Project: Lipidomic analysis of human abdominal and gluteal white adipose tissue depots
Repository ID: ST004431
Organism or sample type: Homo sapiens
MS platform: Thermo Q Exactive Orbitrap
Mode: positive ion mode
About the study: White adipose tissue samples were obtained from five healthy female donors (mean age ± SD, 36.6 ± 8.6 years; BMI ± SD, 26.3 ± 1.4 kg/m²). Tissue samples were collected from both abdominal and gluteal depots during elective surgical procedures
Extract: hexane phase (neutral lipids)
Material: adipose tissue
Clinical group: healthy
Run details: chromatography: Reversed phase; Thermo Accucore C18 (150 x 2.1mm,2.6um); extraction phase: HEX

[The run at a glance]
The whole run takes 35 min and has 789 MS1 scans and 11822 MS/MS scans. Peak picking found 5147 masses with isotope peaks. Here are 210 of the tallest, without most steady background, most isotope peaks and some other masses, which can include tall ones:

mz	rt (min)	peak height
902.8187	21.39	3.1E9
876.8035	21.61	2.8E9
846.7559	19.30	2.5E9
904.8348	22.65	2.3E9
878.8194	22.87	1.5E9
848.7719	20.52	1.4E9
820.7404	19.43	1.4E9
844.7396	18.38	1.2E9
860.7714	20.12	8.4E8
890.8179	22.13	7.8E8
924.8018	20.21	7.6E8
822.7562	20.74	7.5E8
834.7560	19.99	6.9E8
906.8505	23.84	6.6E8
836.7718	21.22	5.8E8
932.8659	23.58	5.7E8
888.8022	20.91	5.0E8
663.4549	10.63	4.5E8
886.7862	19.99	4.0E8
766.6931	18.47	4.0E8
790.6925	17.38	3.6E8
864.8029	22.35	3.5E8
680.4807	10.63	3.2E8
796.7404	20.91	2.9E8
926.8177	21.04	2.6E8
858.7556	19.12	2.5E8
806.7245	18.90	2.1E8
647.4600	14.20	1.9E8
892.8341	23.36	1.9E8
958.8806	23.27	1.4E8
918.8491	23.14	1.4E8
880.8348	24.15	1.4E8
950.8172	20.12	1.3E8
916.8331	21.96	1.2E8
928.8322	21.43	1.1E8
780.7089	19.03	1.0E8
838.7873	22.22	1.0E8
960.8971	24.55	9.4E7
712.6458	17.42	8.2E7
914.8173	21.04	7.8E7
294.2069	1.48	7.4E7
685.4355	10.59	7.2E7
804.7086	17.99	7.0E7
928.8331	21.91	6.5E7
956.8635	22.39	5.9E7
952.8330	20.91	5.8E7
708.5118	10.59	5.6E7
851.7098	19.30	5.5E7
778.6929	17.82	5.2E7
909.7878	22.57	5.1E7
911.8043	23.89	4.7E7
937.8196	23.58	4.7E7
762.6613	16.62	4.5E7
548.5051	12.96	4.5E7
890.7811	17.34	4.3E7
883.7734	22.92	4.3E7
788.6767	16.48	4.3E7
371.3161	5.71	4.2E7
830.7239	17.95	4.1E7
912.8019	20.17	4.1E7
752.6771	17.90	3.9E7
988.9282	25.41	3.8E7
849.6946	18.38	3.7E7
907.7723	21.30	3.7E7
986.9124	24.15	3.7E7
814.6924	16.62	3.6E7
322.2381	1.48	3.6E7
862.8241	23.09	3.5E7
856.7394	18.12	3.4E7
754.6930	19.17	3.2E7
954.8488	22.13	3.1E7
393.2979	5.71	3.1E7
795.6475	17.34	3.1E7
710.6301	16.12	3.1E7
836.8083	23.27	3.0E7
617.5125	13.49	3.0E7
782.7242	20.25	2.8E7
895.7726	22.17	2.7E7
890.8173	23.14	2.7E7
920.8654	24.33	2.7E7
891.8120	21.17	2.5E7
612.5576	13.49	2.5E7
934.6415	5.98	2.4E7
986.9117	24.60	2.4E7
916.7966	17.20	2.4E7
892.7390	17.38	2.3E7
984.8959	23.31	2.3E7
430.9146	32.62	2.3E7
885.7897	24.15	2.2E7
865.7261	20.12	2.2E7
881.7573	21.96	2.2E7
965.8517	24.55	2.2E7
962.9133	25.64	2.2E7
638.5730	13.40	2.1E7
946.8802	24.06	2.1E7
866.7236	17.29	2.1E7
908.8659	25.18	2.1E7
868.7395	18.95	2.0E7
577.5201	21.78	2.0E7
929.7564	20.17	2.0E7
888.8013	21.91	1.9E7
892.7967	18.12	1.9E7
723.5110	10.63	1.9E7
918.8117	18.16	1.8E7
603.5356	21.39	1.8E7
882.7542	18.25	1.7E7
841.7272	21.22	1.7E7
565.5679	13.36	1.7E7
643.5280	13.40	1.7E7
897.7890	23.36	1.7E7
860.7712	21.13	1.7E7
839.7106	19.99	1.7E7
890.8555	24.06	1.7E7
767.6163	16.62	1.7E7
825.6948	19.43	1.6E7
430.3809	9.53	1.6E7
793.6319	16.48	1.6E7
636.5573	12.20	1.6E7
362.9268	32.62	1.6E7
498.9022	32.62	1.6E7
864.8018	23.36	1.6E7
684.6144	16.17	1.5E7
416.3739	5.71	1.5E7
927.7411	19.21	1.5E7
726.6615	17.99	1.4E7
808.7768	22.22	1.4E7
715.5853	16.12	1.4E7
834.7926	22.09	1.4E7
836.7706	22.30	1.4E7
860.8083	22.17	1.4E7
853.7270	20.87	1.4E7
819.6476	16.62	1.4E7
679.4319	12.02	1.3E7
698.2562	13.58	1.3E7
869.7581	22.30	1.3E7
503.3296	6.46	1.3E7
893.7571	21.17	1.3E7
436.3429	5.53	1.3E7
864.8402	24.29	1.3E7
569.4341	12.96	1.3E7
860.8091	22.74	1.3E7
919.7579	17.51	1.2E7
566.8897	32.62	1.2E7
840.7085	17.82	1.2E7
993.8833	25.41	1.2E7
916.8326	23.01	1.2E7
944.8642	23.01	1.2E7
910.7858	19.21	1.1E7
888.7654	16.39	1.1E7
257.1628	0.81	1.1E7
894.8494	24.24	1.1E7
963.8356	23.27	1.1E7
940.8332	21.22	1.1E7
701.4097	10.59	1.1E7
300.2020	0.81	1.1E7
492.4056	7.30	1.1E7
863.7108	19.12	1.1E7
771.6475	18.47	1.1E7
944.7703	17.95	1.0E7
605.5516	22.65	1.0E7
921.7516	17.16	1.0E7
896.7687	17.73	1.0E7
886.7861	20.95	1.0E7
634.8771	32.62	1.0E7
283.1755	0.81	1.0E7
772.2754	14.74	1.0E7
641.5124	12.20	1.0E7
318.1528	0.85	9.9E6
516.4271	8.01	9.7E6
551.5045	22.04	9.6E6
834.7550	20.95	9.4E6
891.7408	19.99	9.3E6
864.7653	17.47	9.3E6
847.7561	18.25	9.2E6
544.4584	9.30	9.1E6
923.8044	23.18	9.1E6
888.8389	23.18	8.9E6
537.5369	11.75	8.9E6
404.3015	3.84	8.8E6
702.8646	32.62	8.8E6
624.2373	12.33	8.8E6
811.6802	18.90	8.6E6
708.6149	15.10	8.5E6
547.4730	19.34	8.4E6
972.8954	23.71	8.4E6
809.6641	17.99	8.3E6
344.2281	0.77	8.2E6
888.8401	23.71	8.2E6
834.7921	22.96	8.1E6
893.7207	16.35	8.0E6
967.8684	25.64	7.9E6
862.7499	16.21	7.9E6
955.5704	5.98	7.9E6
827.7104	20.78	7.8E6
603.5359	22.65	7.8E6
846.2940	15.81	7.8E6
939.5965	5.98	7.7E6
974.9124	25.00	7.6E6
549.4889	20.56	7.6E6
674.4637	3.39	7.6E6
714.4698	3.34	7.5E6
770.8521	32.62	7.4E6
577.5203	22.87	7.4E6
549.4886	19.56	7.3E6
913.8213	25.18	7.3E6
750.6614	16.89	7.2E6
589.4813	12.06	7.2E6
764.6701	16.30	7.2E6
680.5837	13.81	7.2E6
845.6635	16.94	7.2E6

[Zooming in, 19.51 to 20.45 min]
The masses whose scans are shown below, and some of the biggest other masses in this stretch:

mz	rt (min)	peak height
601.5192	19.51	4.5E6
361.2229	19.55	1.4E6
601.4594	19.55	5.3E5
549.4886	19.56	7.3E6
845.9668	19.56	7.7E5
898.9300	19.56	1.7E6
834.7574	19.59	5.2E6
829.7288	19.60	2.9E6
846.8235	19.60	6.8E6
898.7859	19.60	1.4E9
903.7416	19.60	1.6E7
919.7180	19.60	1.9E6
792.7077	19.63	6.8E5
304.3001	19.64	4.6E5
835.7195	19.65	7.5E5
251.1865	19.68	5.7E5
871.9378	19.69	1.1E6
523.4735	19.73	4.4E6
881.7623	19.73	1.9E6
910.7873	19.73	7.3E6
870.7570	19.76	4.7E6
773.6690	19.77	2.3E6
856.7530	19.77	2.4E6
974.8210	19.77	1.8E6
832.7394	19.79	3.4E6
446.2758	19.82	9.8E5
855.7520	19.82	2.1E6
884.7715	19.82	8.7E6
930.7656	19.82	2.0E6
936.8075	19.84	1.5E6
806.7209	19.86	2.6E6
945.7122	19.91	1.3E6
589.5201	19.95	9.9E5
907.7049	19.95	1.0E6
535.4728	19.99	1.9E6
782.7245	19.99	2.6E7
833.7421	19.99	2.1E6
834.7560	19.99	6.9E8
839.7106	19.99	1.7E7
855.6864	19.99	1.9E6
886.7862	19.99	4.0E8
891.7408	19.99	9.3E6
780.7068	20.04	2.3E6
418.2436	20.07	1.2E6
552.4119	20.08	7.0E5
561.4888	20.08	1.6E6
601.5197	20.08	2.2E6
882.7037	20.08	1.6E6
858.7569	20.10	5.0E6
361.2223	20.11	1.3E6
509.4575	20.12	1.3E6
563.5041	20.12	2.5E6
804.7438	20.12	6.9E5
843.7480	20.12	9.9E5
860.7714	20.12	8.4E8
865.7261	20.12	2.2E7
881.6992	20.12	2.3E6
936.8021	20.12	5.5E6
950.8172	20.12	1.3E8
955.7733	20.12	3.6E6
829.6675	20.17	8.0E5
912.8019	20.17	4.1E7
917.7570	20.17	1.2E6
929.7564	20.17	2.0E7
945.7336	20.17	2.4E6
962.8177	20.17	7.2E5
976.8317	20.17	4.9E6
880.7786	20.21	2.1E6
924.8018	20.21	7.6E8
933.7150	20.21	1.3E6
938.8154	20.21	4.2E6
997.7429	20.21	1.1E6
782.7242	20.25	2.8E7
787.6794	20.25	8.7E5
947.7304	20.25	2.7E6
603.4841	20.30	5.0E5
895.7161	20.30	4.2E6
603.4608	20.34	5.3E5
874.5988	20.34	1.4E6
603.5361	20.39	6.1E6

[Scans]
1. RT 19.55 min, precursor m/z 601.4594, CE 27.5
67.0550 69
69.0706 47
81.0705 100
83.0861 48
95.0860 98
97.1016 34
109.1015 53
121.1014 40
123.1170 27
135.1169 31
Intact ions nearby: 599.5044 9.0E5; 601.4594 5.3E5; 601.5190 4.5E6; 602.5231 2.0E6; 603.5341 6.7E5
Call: Fragments with one fitting formula: 109.1015 C8H13+, 97.1016 C7H13+, 95.0860 C7H11+, 83.0861 C6H11+, 81.0705 C6H9+, 69.0706 C5H9+, 67.0550 C5H7+. Tentative formulas, best first: C36H61N2O5+ 0.27. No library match. The spectrum may be mixed.

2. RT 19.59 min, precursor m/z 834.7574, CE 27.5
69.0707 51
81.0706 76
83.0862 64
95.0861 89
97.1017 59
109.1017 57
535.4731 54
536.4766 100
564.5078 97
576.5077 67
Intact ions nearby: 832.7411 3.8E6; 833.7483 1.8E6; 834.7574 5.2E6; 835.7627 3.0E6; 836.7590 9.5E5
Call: Lipid: TG 49:2 (C52H96O6, [M+NH4]+).
Fragment ions:
- 535.4731 = C34H63O4+
- 109.1017 = C8H13+
- 97.1017 = C7H13+
- 95.0861 = C7H11+
- 83.0862 = C6H11+
- 81.0706 = C6H9+
- 69.0707 = C5H9+

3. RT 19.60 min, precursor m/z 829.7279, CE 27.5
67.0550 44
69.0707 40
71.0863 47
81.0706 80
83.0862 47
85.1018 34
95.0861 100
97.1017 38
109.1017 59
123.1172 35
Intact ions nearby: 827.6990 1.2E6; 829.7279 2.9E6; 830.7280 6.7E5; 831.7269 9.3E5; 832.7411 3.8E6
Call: Tentative composition C53H97O6+.
Fragment ions:
- 109.1017 = C8H13+
- 97.1017 = C7H13+
- 95.0861 = C7H11+
- 85.1018 = C6H13+
- 83.0862 = C6H11+
- 81.0706 = C6H9+
- 71.0863 = C5H11+
- 69.0707 = C5H9+
- 67.0550 = C5H7+

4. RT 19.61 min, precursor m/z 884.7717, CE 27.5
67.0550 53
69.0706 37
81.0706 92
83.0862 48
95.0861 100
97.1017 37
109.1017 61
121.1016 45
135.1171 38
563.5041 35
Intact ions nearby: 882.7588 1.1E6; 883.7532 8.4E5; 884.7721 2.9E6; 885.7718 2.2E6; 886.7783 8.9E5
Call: Lipid: TG 53:5 (C56H98O6, [M+NH4]+). Sum composition; the individual chains are not resolved.
Fragment ions:
- 563.5041 = C36H67O4+
- 109.1017 = C8H13+
- 97.1017 = C7H13+
- 95.0861 = C7H11+
- 83.0862 = C6H11+
- 81.0706 = C6H9+
- 69.0706 = C5H9+
- 67.0550 = C5H7+

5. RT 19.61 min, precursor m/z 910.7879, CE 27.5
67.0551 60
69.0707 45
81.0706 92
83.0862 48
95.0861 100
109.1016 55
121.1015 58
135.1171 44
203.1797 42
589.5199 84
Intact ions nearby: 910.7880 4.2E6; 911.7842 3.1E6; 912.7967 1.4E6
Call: Lipid: TG 55:6 (C58H100O6, [M+NH4]+).
Fragment ions:
- 589.5199 = C38H69O4+
- 203.1797 = C15H23+
- 109.1016 = C8H13+
- 95.0861 = C7H11+
- 83.0862 = C6H11+
- 81.0706 = C6H9+
- 69.0707 = C5H9+
- 67.0551 = C5H7+

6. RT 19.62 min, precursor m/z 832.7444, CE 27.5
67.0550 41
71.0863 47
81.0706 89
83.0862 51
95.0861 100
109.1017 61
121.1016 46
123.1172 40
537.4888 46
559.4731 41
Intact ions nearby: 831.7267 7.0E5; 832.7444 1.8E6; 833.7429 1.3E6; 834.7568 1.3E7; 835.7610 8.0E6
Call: Likely formula C52H94O6 ([M+NH4]+, ion C52H98NO6+). (p = 0.99). Likely class: Glycerolipids.
Fragment ions:
- 559.4731 = C36H63O4+
- 537.4888 = C34H65O4+
- 109.1017 = C8H13+
- 95.0861 = C7H11+
- 83.0862 = C6H11+
- 81.0706 = C6H9+
- 71.0863 = C5H11+
- 67.0550 = C5H7+

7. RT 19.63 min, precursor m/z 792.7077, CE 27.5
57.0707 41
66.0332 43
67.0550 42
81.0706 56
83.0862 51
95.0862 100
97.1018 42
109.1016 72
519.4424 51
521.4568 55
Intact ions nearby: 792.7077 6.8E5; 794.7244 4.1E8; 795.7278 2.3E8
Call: Lipid: TG 46:2 (C49H90O6, [M+NH4]+).
Fragment ions:
- 519.4424 = C33H59O4+
- 109.1016 = C8H13+
- 97.1018 = C7H13+
- 95.0862 = C7H11+
- 83.0862 = C6H11+
- 81.0706 = C6H9+
- 67.0550 = C5H7+
- 66.0332 = C4H4N+
- 57.0707 = C4H9+

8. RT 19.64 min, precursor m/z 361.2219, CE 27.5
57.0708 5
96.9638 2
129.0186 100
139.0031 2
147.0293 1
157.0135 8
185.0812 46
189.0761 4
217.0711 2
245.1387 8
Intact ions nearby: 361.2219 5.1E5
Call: Tributyl citrate, C18H32O7, [M+H]+, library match (level 2). SMILES CCCCOC(=O)CC(O)(CC(=O)OCCCC)C(=O)OCCCC. (Organic acids and derivatives / Carboxylic acids and derivatives).
Fragment ions:
- 185.0812 = C9H13O4+ (loss of C9H20O3)
- 157.0135 = C6H5O5+
- 129.0186 = C5H5O4+
- 57.0708 = C4H9+ (*CCCC)

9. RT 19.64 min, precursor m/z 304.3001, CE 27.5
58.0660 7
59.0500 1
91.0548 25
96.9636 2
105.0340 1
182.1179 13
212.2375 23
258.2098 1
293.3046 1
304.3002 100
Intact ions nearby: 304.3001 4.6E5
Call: Benzododecinium, CCCCCCCCCCCC[N+](C)(C)Cc1ccccc1 or a close isomer (C21H38N, [M]+). (p = 0.98). Likely class: Benzene and substituted derivatives.
Fragment ions:
- 304.3002 = precursor
- 212.2375 = C14H30N+ (loss of C7H8)
- 91.0548 = C7H7+
- 58.0660 = C3H8N+

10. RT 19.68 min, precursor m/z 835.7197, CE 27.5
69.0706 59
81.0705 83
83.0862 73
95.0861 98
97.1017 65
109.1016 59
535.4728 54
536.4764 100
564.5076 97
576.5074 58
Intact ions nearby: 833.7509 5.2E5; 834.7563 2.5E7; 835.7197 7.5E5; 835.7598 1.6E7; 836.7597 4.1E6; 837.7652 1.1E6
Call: Fragments with one fitting formula: 109.1016 C8H13+, 97.1017 C7H13+, 95.0861 C7H11+, 83.0862 C6H11+, 81.0705 C6H9+, 69.0706 C5H9+. No formula scored well. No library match. The spectrum may be mixed.

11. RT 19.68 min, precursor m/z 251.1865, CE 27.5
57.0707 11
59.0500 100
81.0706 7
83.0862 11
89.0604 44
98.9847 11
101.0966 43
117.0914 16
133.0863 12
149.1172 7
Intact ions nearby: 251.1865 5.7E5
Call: Likely formula C12H26O5 ([M+H]+, ion C12H27O5+). (p = 0.98).
Fragment ions:
- 133.0863 = C6H13O3+ (loss of C6H14O2)
- 117.0914 = C6H13O2+ (loss of C6H14O3)
- 101.0966 = C6H13O+ (loss of C6H14O4)
- 89.0604 = C4H9O2+ (loss of C8H18O3)
- 83.0862 = C6H11+
- 81.0706 = C6H9+
- 59.0500 = C3H7O+ (loss of C9H20O4)
- 57.0707 = C4H9+ (loss of C8H18O5)

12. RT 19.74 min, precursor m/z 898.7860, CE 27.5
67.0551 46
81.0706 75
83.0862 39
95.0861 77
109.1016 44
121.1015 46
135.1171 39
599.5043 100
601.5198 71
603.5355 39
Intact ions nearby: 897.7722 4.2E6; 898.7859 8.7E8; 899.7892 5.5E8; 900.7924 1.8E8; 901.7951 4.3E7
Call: Level 3: TG 54:5 | C57H100O6 | [M+NH4]+.
Fragment ions:
- 603.5355 = C39H71O4+
- 601.5198 = C39H69O4+
- 599.5043 = C39H67O4+
- 109.1016 = C8H13+
- 95.0861 = C7H11+
- 83.0862 = C6H11+
- 81.0706 = C6H9+
- 67.0551 = C5H7+

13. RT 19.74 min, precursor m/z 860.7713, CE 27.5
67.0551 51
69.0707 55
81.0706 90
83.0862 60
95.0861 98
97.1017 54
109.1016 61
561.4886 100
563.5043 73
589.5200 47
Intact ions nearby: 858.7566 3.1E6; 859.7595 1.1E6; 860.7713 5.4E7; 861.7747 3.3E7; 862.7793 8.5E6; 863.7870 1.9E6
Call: Lipid: TG 51:3 (C54H98O6, [M+NH4]+).
Fragment ions:
- 589.5200 = C38H69O4+
- 563.5043 = C36H67O4+
- 561.4886 = C36H65O4+
- 109.1016 = C8H13+
- 97.1017 = C7H13+
- 95.0861 = C7H11+
- 83.0862 = C6H11+
- 81.0706 = C6H9+
- 69.0707 = C5H9+
- 67.0551 = C5H7+

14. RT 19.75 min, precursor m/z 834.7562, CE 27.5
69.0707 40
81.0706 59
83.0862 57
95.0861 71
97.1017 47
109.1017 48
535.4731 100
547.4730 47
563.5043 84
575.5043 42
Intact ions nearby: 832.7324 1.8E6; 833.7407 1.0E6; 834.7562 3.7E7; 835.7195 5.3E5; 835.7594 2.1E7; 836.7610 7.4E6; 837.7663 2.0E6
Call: [M+NH4]+ of TG 49:2, C52H96O6 (rule-based lipid annotation).
Fragment ions:
- 575.5043 = C37H67O4+
- 563.5043 = C36H67O4+
- 547.4730 = C35H63O4+
- 535.4731 = C34H63O4+
- 109.1017 = C8H13+
- 97.1017 = C7H13+
- 95.0861 = C7H11+
- 83.0862 = C6H11+
- 81.0706 = C6H9+
- 69.0707 = C5H9+

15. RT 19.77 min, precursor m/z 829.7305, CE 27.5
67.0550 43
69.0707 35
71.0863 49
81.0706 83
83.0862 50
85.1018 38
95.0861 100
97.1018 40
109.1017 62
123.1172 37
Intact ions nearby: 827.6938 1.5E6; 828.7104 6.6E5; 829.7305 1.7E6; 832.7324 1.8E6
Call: Tentative composition C53H97O6+.
Fragment ions:
- 109.1017 = C8H13+
- 97.1018 = C7H13+
- 95.0861 = C7H11+
- 85.1018 = C6H13+
- 83.0862 = C6H11+
- 81.0706 = C6H9+
- 71.0863 = C5H11+
- 69.0707 = C5H9+
- 67.0550 = C5H7+

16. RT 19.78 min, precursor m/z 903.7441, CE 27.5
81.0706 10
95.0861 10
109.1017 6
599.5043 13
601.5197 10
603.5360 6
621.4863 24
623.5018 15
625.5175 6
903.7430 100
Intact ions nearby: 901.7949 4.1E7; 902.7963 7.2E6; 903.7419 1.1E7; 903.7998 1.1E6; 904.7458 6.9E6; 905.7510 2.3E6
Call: Appears at about the same time as scan 12, and the two masses fit one molecule, C57H100O6, as [M+NH4]+ there and [M+Na]+ here. That would make the ion C57H100NaO6+.
Fragment ions:
- 903.7430 = precursor
- 625.5175 = C39H70NaO4+
- 623.5018 = C39H68NaO4+
- 621.4863 = C39H66NaO4+
- 601.5197 = C37H70NaO4+
- 109.1017 = C8H13+
- 95.0861 = C7H11+
- 81.0706 = C6H9+

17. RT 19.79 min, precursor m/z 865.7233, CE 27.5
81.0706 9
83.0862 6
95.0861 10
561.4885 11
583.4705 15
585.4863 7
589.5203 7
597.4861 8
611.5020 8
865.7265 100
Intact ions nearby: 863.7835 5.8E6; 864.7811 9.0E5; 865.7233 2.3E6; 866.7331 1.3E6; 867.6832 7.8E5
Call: Elutes with scan 13, and the two masses fit one molecule, C54H98O6, as [M+NH4]+ there and [M+Na]+ here. The ion is then C54H98NaO6+.
Fragment ions:
- 865.7265 = precursor
- 611.5020 = C38H68NaO4+
- 597.4861 = C37H66NaO4+
- 585.4863 = C36H66NaO4+
- 583.4705 = C36H64NaO4+
- 95.0861 = C7H11+
- 83.0862 = C6H11+
- 81.0706 = C6H9+

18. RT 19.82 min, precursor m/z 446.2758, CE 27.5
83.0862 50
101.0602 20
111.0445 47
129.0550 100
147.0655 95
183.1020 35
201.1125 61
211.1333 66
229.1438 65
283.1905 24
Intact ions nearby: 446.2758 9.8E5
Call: Likely formula C22H36O8 ([M+NH4]+, ion C22H40NO8+). (p = 0.92).
Candidates for C22H36O8 [M+NH4]+, with the chance of each:
- O=C1CCCCC(=O)OCCCCOC(=O)CCCCC(=O)OCCCCCCO1 (in silico) (0.09)
- CC1(C)COC(=O)CCCCC(=O)OCC(C)(C)COC(=O)CCCCC(=O)OC1 (0.04)
- O=C1CCCCCCC(=O)OCCCCOC(=O)CCCCC(=O)OCCCCO1 (in silico) (0.03)
- other (0.84)
Fragment ions:
- 229.1438 = C12H21O4+
- 211.1333 = C12H19O3+
- 201.1125 = C10H17O4+
- 183.1020 = C10H15O3+
- 147.0655 = C6H11O4+
- 129.0550 = C6H9O3+
- 111.0445 = C6H7O2+
- 101.0602 = C5H9O2+
- 83.0862 = C6H11+

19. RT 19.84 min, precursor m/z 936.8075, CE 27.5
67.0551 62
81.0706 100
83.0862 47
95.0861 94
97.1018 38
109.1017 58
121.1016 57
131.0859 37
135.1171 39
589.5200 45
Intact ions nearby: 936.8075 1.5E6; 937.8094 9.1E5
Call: Composition C60H106NO6+; not identified further. (p = 1.00). Likely class: Glycerolipids.
Fragment ions:
- 589.5200 = C38H69O4+
- 131.0859 = C10H11+
- 109.1017 = C8H13+
- 97.1018 = C7H13+
- 95.0861 = C7H11+
- 83.0862 = C6H11+
- 81.0706 = C6H9+
- 67.0551 = C5H7+

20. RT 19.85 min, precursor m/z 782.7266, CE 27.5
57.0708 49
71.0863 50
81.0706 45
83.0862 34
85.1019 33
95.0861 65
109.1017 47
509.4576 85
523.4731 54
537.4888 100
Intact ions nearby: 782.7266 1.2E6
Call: triacylglycerol; TG 45:0; C48H92O6; [M+NH4]+.
Fragment ions:
- 537.4888 = C34H65O4+
- 523.4731 = C33H63O4+
- 509.4576 = C32H61O4+
- 109.1017 = C8H13+
- 95.0861 = C7H11+
- 85.1019 = C6H13+
- 83.0862 = C6H11+
- 81.0706 = C6H9+
- 71.0863 = C5H11+
- 57.0708 = C4H9+

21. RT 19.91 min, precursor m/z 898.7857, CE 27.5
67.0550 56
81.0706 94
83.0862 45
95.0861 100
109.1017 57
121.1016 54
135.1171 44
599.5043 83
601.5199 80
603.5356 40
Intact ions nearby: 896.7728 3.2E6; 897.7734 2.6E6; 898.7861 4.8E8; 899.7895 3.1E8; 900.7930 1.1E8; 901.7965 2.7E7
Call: triacylglycerol; TG 54:5; C57H100O6; [M+NH4]+.
Fragment ions:
- 603.5356 = C39H71O4+
- 601.5199 = C39H69O4+
- 599.5043 = C39H67O4+
- 109.1017 = C8H13+
- 95.0861 = C7H11+
- 83.0862 = C6H11+
- 81.0706 = C6H9+
- 67.0550 = C5H7+

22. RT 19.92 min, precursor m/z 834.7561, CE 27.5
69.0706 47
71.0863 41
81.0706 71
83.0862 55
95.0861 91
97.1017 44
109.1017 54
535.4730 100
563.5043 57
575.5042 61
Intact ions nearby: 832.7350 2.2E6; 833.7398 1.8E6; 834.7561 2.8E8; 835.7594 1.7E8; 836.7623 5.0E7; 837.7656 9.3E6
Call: Level 3: TG 49:2 | C52H96O6 | [M+NH4]+.
Fragment ions:
- 575.5042 = C37H67O4+
- 563.5043 = C36H67O4+
- 535.4730 = C34H63O4+
- 109.1017 = C8H13+
- 97.1017 = C7H13+
- 95.0861 = C7H11+
- 83.0862 = C6H11+
- 81.0706 = C6H9+
- 71.0863 = C5H11+
- 69.0706 = C5H9+

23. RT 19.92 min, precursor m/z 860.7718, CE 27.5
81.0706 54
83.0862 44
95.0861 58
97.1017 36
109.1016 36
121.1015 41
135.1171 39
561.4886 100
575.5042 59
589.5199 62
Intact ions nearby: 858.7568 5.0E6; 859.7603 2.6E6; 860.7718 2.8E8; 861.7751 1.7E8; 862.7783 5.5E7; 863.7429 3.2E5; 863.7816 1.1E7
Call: Level 3: TG 51:3 | C54H98O6 | [M+NH4]+. Sum composition; the individual chains are not resolved.
Fragment ions:
- 589.5199 = C38H69O4+
- 575.5042 = C37H67O4+
- 561.4886 = C36H65O4+
- 109.1016 = C8H13+
- 97.1017 = C7H13+
- 95.0861 = C7H11+
- 83.0862 = C6H11+
- 81.0706 = C6H9+

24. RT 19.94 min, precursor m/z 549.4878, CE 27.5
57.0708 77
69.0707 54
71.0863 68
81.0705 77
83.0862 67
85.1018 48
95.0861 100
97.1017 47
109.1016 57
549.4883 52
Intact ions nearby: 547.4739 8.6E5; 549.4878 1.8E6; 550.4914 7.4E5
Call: Likely formula C35H66O5 ([M+H-H2O]+, ion C35H65O4+). (p = 0.97). Likely class: Glycerolipids.
Fragment ions:
- 549.4883 = precursor
- 109.1016 = C8H13+
- 97.1017 = C7H13+
- 95.0861 = C7H11+
- 85.1018 = C6H13+
- 83.0862 = C6H11+
- 81.0705 = C6H9+
- 71.0863 = C5H11+
- 69.0707 = C5H9+
- 57.0708 = C4H9+

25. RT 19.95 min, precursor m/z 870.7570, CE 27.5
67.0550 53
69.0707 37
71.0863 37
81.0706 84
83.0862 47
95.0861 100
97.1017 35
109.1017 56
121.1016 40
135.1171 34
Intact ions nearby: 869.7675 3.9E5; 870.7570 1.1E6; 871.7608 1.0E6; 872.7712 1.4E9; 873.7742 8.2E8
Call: Likely formula C55H96O6 ([M+NH4]+, ion C55H100NO6+). (p = 0.96). Likely class: Glycerolipids.
Fragment ions:
- 109.1017 = C8H13+
- 97.1017 = C7H13+
- 95.0861 = C7H11+
- 83.0862 = C6H11+
- 81.0706 = C6H9+
- 71.0863 = C5H11+
- 69.0707 = C5H9+
- 67.0550 = C5H7+

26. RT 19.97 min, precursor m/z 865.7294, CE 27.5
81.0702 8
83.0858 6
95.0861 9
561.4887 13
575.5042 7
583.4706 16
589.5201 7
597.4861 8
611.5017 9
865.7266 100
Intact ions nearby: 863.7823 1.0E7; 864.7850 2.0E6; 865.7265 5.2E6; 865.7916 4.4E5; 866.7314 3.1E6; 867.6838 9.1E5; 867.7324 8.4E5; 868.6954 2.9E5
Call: This mass peaks at the same time as that of scan 13, and together they fit one molecule, C54H98O6, as [M+NH4]+ there and [M+Na]+ here. So this ion is probably C54H98NaO6+.
Fragment ions:
- 865.7266 = precursor
- 611.5017 = C38H68NaO4+
- 597.4861 = C37H66NaO4+
- 583.4706 = C36H64NaO4+
- 95.0861 = C7H11+
- 83.0858 = C6H11+
- 81.0702 = C6H9+

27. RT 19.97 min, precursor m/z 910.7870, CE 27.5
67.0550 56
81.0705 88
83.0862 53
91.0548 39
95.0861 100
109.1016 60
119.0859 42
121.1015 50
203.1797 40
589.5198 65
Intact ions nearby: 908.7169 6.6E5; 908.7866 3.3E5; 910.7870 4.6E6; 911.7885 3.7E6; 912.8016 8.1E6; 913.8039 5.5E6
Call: Tentative composition C58H104NO6+.
Fragment ions:
- 589.5198 = C38H69O4+
- 203.1797 = C15H23+
- 119.0859 = C9H11+
- 109.1016 = C8H13+
- 95.0861 = C7H11+
- 91.0548 = C7H7+
- 83.0862 = C6H11+
- 81.0705 = C6H9+
- 67.0550 = C5H7+

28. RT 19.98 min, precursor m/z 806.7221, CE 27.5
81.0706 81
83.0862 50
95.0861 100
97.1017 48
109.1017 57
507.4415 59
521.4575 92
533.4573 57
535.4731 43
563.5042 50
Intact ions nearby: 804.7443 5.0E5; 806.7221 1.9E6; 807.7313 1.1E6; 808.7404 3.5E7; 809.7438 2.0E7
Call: triacylglycerol; TG 47:2; C50H92O6; [M+NH4]+.
Fragment ions:
- 563.5042 = C36H67O4+
- 535.4731 = C34H63O4+
- 533.4573 = C34H61O4+
- 521.4575 = C33H61O4+
- 507.4415 = C32H59O4+
- 109.1017 = C8H13+
- 97.1017 = C7H13+
- 95.0861 = C7H11+
- 83.0862 = C6H11+
- 81.0706 = C6H9+

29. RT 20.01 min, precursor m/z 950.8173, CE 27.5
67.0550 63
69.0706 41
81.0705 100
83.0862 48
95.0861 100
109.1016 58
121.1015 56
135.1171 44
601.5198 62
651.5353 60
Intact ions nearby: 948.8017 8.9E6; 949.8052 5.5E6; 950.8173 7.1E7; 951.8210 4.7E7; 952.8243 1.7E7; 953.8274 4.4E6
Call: Level 3: TG 58:7 | C61H104O6 | [M+NH4]+.
Fragment ions:
- 601.5198 = C39H69O4+
- 109.1016 = C8H13+
- 95.0861 = C7H11+
- 83.0862 = C6H11+
- 81.0705 = C6H9+
- 69.0706 = C5H9+
- 67.0550 = C5H7+

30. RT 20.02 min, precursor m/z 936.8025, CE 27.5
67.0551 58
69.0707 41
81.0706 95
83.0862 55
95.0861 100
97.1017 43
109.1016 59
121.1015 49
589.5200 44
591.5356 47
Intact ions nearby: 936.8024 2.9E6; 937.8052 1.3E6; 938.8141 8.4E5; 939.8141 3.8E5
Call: Tentative composition C60H106NO6+.
Fragment ions:
- 591.5356 = C38H71O4+
- 589.5200 = C38H69O4+
- 109.1016 = C8H13+
- 97.1017 = C7H13+
- 95.0861 = C7H11+
- 83.0862 = C6H11+
- 81.0706 = C6H9+
- 69.0707 = C5H9+
- 67.0551 = C5H7+

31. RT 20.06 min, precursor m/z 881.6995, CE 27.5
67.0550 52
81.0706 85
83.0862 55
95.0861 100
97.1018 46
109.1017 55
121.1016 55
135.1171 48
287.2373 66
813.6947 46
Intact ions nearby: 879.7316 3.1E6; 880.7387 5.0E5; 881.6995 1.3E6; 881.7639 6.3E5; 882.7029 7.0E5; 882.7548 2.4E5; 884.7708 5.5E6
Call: This mass peaks at the same time as that of scan 13, and the two masses fit one molecule, C54H98O6, as [M+NH4]+ there and [M+K]+ here. That would make the ion C54H98KO6+.
Fragment ions:
- 287.2373 = C20H31O+
- 109.1017 = C8H13+
- 97.1018 = C7H13+
- 95.0861 = C7H11+
- 83.0862 = C6H11+
- 81.0706 = C6H9+
- 67.0550 = C5H7+

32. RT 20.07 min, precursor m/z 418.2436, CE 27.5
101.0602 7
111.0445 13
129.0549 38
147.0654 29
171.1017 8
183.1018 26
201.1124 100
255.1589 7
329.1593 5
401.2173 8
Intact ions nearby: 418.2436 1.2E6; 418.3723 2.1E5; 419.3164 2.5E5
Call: Composition C20H36NO8+; not identified further. (p = 1.00).
Fragment ions:
- 201.1124 = C10H17O4+
- 183.1018 = C10H15O3+
- 171.1017 = C9H15O3+
- 147.0654 = C6H11O4+
- 129.0549 = C6H9O3+
- 111.0445 = C6H7O2+
- 101.0602 = C5H9O2+

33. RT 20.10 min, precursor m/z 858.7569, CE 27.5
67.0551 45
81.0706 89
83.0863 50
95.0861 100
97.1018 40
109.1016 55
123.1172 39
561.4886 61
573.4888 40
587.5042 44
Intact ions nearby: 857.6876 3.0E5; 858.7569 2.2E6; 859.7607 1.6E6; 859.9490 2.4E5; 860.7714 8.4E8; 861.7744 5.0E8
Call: Level 3: TG 51:4 | C54H96O6 | [M+NH4]+. Only the total of carbons and double bonds is known.
Fragment ions:
- 587.5042 = C38H67O4+
- 573.4888 = C37H65O4+
- 561.4886 = C36H65O4+
- 109.1016 = C8H13+
- 97.1018 = C7H13+
- 95.0861 = C7H11+
- 83.0863 = C6H11+
- 81.0706 = C6H9+
- 67.0551 = C5H7+

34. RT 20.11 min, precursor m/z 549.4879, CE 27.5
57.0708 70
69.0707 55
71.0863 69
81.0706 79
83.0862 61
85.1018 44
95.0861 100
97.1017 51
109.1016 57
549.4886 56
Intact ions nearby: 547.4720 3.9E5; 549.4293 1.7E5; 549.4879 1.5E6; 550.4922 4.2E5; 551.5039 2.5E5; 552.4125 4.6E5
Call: Likely formula C35H66O5 ([M+H-H2O]+, ion C35H65O4+). (p = 0.97). Likely class: Glycerolipids.
Fragment ions:
- 549.4886 = precursor
- 109.1016 = C8H13+
- 97.1017 = C7H13+
- 95.0861 = C7H11+
- 85.1018 = C6H13+
- 83.0862 = C6H11+
- 81.0706 = C6H9+
- 71.0863 = C5H11+
- 69.0707 = C5H9+
- 57.0708 = C4H9+

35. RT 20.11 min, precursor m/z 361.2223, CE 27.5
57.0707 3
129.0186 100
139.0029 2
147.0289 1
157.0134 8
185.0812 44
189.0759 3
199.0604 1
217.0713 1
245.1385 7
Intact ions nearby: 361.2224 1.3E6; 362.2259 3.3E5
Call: Level 2: Tributyl citrate | C18H32O7 | [M+H]+ | CCCCOC(=O)CC(O)(CC(=O)OCCCC)C(=O)OCCCC. Compound class: Organic acids and derivatives > Carboxylic acids and derivatives.
Fragment ions:
- 185.0812 = C9H13O4+ (loss of C9H20O3)
- 157.0134 = C6H5O5+
- 129.0186 = C5H5O4+
- 57.0707 = C4H9+ (*CCCC)

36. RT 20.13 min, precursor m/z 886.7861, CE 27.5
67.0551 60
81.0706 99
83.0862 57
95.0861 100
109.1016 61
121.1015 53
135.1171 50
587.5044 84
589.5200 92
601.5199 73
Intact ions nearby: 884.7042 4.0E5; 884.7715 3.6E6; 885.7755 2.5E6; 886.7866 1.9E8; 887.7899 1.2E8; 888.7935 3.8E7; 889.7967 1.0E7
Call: Level 3: TG 53:4 | C56H100O6 | [M+NH4]+.
Fragment ions:
- 601.5199 = C39H69O4+
- 589.5200 = C38H69O4+
- 587.5044 = C38H67O4+
- 109.1016 = C8H13+
- 95.0861 = C7H11+
- 83.0862 = C6H11+
- 81.0706 = C6H9+
- 67.0551 = C5H7+

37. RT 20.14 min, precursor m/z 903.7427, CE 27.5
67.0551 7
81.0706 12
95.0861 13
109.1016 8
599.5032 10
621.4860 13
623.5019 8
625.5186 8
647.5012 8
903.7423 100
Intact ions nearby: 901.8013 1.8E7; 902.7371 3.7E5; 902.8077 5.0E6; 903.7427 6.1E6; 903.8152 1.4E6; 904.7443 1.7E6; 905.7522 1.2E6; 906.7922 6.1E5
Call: This mass peaks at the same time as that of scan 12, and together they fit one molecule, C57H100O6, as [M+NH4]+ there and [M+Na]+ here. The ion is then C57H100NaO6+.
Fragment ions:
- 903.7423 = precursor
- 625.5186 = C39H70NaO4+
- 623.5019 = C39H68NaO4+
- 599.5032 = C37H68NaO4+
- 109.1016 = C8H13+
- 95.0861 = C7H11+
- 81.0706 = C6H9+
- 67.0551 = C5H7+

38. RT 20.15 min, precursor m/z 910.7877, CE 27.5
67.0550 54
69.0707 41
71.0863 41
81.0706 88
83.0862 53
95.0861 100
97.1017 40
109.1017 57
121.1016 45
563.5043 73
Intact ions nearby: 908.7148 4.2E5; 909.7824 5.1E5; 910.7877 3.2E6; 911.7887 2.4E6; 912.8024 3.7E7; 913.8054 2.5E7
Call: Lipid: TG 55:6 (C58H100O6, [M+NH4]+).
Fragment ions:
- 563.5043 = C36H67O4+
- 109.1017 = C8H13+
- 97.1017 = C7H13+
- 95.0861 = C7H11+
- 83.0862 = C6H11+
- 81.0706 = C6H9+
- 71.0863 = C5H11+
- 69.0707 = C5H9+
- 67.0550 = C5H7+

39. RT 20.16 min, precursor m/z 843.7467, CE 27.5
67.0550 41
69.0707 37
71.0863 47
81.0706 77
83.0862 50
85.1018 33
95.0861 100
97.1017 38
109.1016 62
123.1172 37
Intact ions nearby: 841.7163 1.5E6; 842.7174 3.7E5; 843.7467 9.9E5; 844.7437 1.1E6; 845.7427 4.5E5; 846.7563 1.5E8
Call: This mass peaks at the same time as that of scan 13, and the two masses fit one molecule, C54H98O6, as [M+NH4]+ there and [M+H]+ here. The ion is then C54H99O6+.
Fragment ions:
- 109.1016 = C8H13+
- 97.1017 = C7H13+
- 95.0861 = C7H11+
- 85.1018 = C6H13+
- 83.0862 = C6H11+
- 81.0706 = C6H9+
- 71.0863 = C5H11+
- 69.0707 = C5H9+
- 67.0550 = C5H7+

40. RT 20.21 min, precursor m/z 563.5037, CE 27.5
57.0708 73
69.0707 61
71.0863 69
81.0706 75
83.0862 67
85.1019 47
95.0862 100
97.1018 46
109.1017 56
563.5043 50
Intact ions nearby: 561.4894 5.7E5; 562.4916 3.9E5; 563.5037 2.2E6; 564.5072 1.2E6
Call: This mass peaks at the same time as that of scan 13, whose fragments include this mass, so it may be a piece broken off in the ion source. Going by this scan only: Likely formula C36H68O5 ([M+H-H2O]+, ion C36H67O4+). (p = 0.96). Likely class: Glycerolipids.
Fragment ions:
- 563.5043 = precursor
- 109.1017 = C8H13+
- 97.1018 = C7H13+
- 95.0862 = C7H11+
- 85.1019 = C6H13+
- 83.0862 = C6H11+
- 81.0706 = C6H9+
- 71.0863 = C5H11+
- 69.0707 = C5H9+
- 57.0708 = C4H9+

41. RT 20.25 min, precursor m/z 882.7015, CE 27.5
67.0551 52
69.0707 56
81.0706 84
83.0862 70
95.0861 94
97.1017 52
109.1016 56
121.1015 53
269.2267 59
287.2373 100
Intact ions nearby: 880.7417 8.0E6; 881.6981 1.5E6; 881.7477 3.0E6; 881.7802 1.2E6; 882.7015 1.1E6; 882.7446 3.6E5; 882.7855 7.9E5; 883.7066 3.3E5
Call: Fragments with one fitting formula: 109.1016 C8H13+, 97.1017 C7H13+, 95.0861 C7H11+, 83.0862 C6H11+, 81.0706 C6H9+, 69.0707 C5H9+, 67.0551 C5H7+. No formula scored well. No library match. The spectrum may be mixed.

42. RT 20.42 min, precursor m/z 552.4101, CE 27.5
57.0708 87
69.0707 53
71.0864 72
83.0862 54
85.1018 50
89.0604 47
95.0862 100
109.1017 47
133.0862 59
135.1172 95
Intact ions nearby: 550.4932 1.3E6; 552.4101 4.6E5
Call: Fragments with one fitting formula: 133.0862 C6H13O3+, 109.1017 C8H13+, 95.0862 C7H11+, 89.0604 C4H9O2+, 85.1018 C6H13+, 83.0862 C6H11+, 71.0864 C5H11+, 69.0707 C5H9+. Commonly read as 133.0862 (polyethylene glycol unit), 89.0604 (polyethylene glycol unit), though other structures fit. No formula scored well. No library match.

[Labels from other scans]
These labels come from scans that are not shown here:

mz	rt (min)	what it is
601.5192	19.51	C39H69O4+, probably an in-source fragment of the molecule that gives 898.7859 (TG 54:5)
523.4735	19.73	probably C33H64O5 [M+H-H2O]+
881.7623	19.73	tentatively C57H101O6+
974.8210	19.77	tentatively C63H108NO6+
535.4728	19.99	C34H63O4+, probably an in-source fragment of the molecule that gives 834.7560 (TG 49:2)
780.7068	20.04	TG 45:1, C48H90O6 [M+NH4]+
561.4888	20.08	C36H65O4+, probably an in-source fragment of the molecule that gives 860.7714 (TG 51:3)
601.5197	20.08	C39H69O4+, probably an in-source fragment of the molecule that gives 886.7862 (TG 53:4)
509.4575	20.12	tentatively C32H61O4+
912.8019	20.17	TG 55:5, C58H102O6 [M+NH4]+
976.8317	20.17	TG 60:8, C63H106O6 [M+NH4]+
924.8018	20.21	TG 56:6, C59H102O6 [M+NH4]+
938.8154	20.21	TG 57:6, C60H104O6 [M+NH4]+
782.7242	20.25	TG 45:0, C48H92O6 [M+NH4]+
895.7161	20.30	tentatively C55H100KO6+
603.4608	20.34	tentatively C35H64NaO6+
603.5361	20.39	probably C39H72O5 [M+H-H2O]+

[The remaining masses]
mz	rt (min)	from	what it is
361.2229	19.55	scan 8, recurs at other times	putatively Tributyl citrate, C18H32O7 [M+H]+, usually a lab contaminant (perhaps background, or a peak's tail)
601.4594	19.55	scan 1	not assigned
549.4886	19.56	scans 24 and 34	probably C35H66O5 [M+H-H2O]+
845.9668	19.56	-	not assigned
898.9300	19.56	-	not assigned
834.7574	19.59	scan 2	TG 49:2, C52H96O6 [M+NH4]+
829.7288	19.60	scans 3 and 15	tentatively C53H97O6+
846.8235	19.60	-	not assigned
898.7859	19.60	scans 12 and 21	TG 54:5, C57H100O6 [M+NH4]+
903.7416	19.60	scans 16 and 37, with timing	probably [M+Na]+ of the molecule that gives 898.7859 (TG 54:5)
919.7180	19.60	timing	probably [M+K]+ of the molecule that gives 898.7859 (TG 54:5)
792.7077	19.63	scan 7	TG 46:2, C49H90O6 [M+NH4]+
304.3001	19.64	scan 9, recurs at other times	Benzododecinium or an isomer, C21H38N [M]+, usually a lab contaminant (perhaps background, or a peak's tail)
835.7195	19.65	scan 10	not assigned
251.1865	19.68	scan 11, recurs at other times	probably C12H26O5 [M+H]+ (perhaps background, or a peak's tail)
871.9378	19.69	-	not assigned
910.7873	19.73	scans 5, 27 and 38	TG 55:6, C58H100O6 [M+NH4]+
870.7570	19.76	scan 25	probably C55H96O6 [M+NH4]+
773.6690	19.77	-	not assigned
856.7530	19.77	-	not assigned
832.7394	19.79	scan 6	probably C52H94O6 [M+NH4]+
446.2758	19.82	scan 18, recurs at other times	probably C22H36O8 [M+NH4]+ (perhaps background, or a peak's tail)
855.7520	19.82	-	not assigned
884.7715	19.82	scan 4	TG 53:5, C56H98O6 [M+NH4]+
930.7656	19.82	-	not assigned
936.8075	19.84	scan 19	C60H106NO6+
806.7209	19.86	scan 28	TG 47:2, C50H92O6 [M+NH4]+
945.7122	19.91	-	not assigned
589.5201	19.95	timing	probably an in-source fragment of the molecule that gives 886.7862 (TG 53:4)
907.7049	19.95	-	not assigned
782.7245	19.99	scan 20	TG 45:0, C48H92O6 [M+NH4]+
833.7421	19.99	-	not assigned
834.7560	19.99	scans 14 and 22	TG 49:2, C52H96O6 [M+NH4]+
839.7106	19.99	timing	probably [M+Na]+ of the molecule that gives 834.7560 (TG 49:2)
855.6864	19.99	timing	probably [M+K]+ of the molecule that gives 834.7560 (TG 49:2)
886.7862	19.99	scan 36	TG 53:4, C56H100O6 [M+NH4]+
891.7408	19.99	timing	probably [M+Na]+ of the molecule that gives 886.7862 (TG 53:4)
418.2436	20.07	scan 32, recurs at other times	C20H36NO8+ (perhaps background, or a peak's tail)
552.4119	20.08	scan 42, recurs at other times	not assigned (perhaps background, or a peak's tail)
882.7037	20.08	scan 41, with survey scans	probably an isotope peak of 881.6992
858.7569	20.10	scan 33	TG 51:4, C54H96O6 [M+NH4]+
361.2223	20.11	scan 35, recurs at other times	putatively Tributyl citrate, C18H32O7 [M+H]+, usually a lab contaminant (perhaps background, or a peak's tail)
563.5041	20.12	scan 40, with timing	C36H67O4+, probably an in-source fragment of the molecule that gives 860.7714 (TG 51:3)
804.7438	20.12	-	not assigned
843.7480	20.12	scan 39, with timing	probably [M+H]+ of the molecule that gives 860.7714 (TG 51:3)
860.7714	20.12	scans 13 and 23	TG 51:3, C54H98O6 [M+NH4]+
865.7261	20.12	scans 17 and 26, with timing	probably [M+Na]+ of the molecule that gives 860.7714 (TG 51:3)
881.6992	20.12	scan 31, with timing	probably [M+K]+ of the molecule that gives 860.7714 (TG 51:3)
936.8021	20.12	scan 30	tentatively C60H106NO6+
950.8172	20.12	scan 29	TG 58:7, C61H104O6 [M+NH4]+
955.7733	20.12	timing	probably [M+Na]+ of the molecule that gives 950.8172 (TG 58:7)
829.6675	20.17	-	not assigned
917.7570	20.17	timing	probably [M+Na]+ of the molecule that gives 912.8019 (TG 55:5)
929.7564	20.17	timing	probably [M+Na]+ of the molecule that gives 924.8018 (TG 56:6)
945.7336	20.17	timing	probably [M+K]+ of the molecule that gives 924.8018 (TG 56:6)
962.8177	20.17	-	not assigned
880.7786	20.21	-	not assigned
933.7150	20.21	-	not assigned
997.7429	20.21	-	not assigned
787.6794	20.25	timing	probably [M+Na]+ of the molecule that gives 782.7242 (TG 45:0)
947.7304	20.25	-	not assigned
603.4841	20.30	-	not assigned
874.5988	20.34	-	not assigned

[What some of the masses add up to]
- At 19.60 min, 4 masses probably come from one molecule, TG 54:5 (C57H100O6): 898.7859 [M+NH4]+, 903.7416 [M+Na]+, 919.7180 [M+K]+ and 601.5192 fragment.
- At 19.99 min, 4 masses probably come from one molecule, TG 49:2 (C52H96O6): 834.7560 [M+NH4]+, 839.7106 [M+Na]+, 855.6864 [M+K]+ and 535.4728 fragment.
- At 19.99 min, 4 masses probably come from one molecule, TG 53:4 (C56H100O6): 886.7862 [M+NH4]+, 891.7408 [M+Na]+, 589.5201 fragment and 601.5197 fragment.
- At 20.12 min, 6 masses probably come from one molecule, TG 51:3 (C54H98O6): 860.7714 [M+NH4]+, 843.7480 [M+H]+, 865.7261 [M+Na]+, 881.6992 [M+K]+, 561.4888 fragment and 563.5041 fragment.
- At 20.12 min, 2 masses probably come from one molecule, TG 58:7 (C61H104O6): 950.8172 [M+NH4]+ and 955.7733 [M+Na]+.
- At 20.17 min, 2 masses probably come from one molecule, TG 55:5 (C58H102O6): 912.8019 [M+NH4]+ and 917.7570 [M+Na]+.
- At 20.21 min, 3 masses probably come from one molecule, TG 56:6 (C59H102O6): 924.8018 [M+NH4]+, 929.7564 [M+Na]+ and 945.7336 [M+K]+.
- At 20.25 min, 2 masses probably come from one molecule, TG 45:0 (C48H92O6): 782.7242 [M+NH4]+ and 787.6794 [M+Na]+.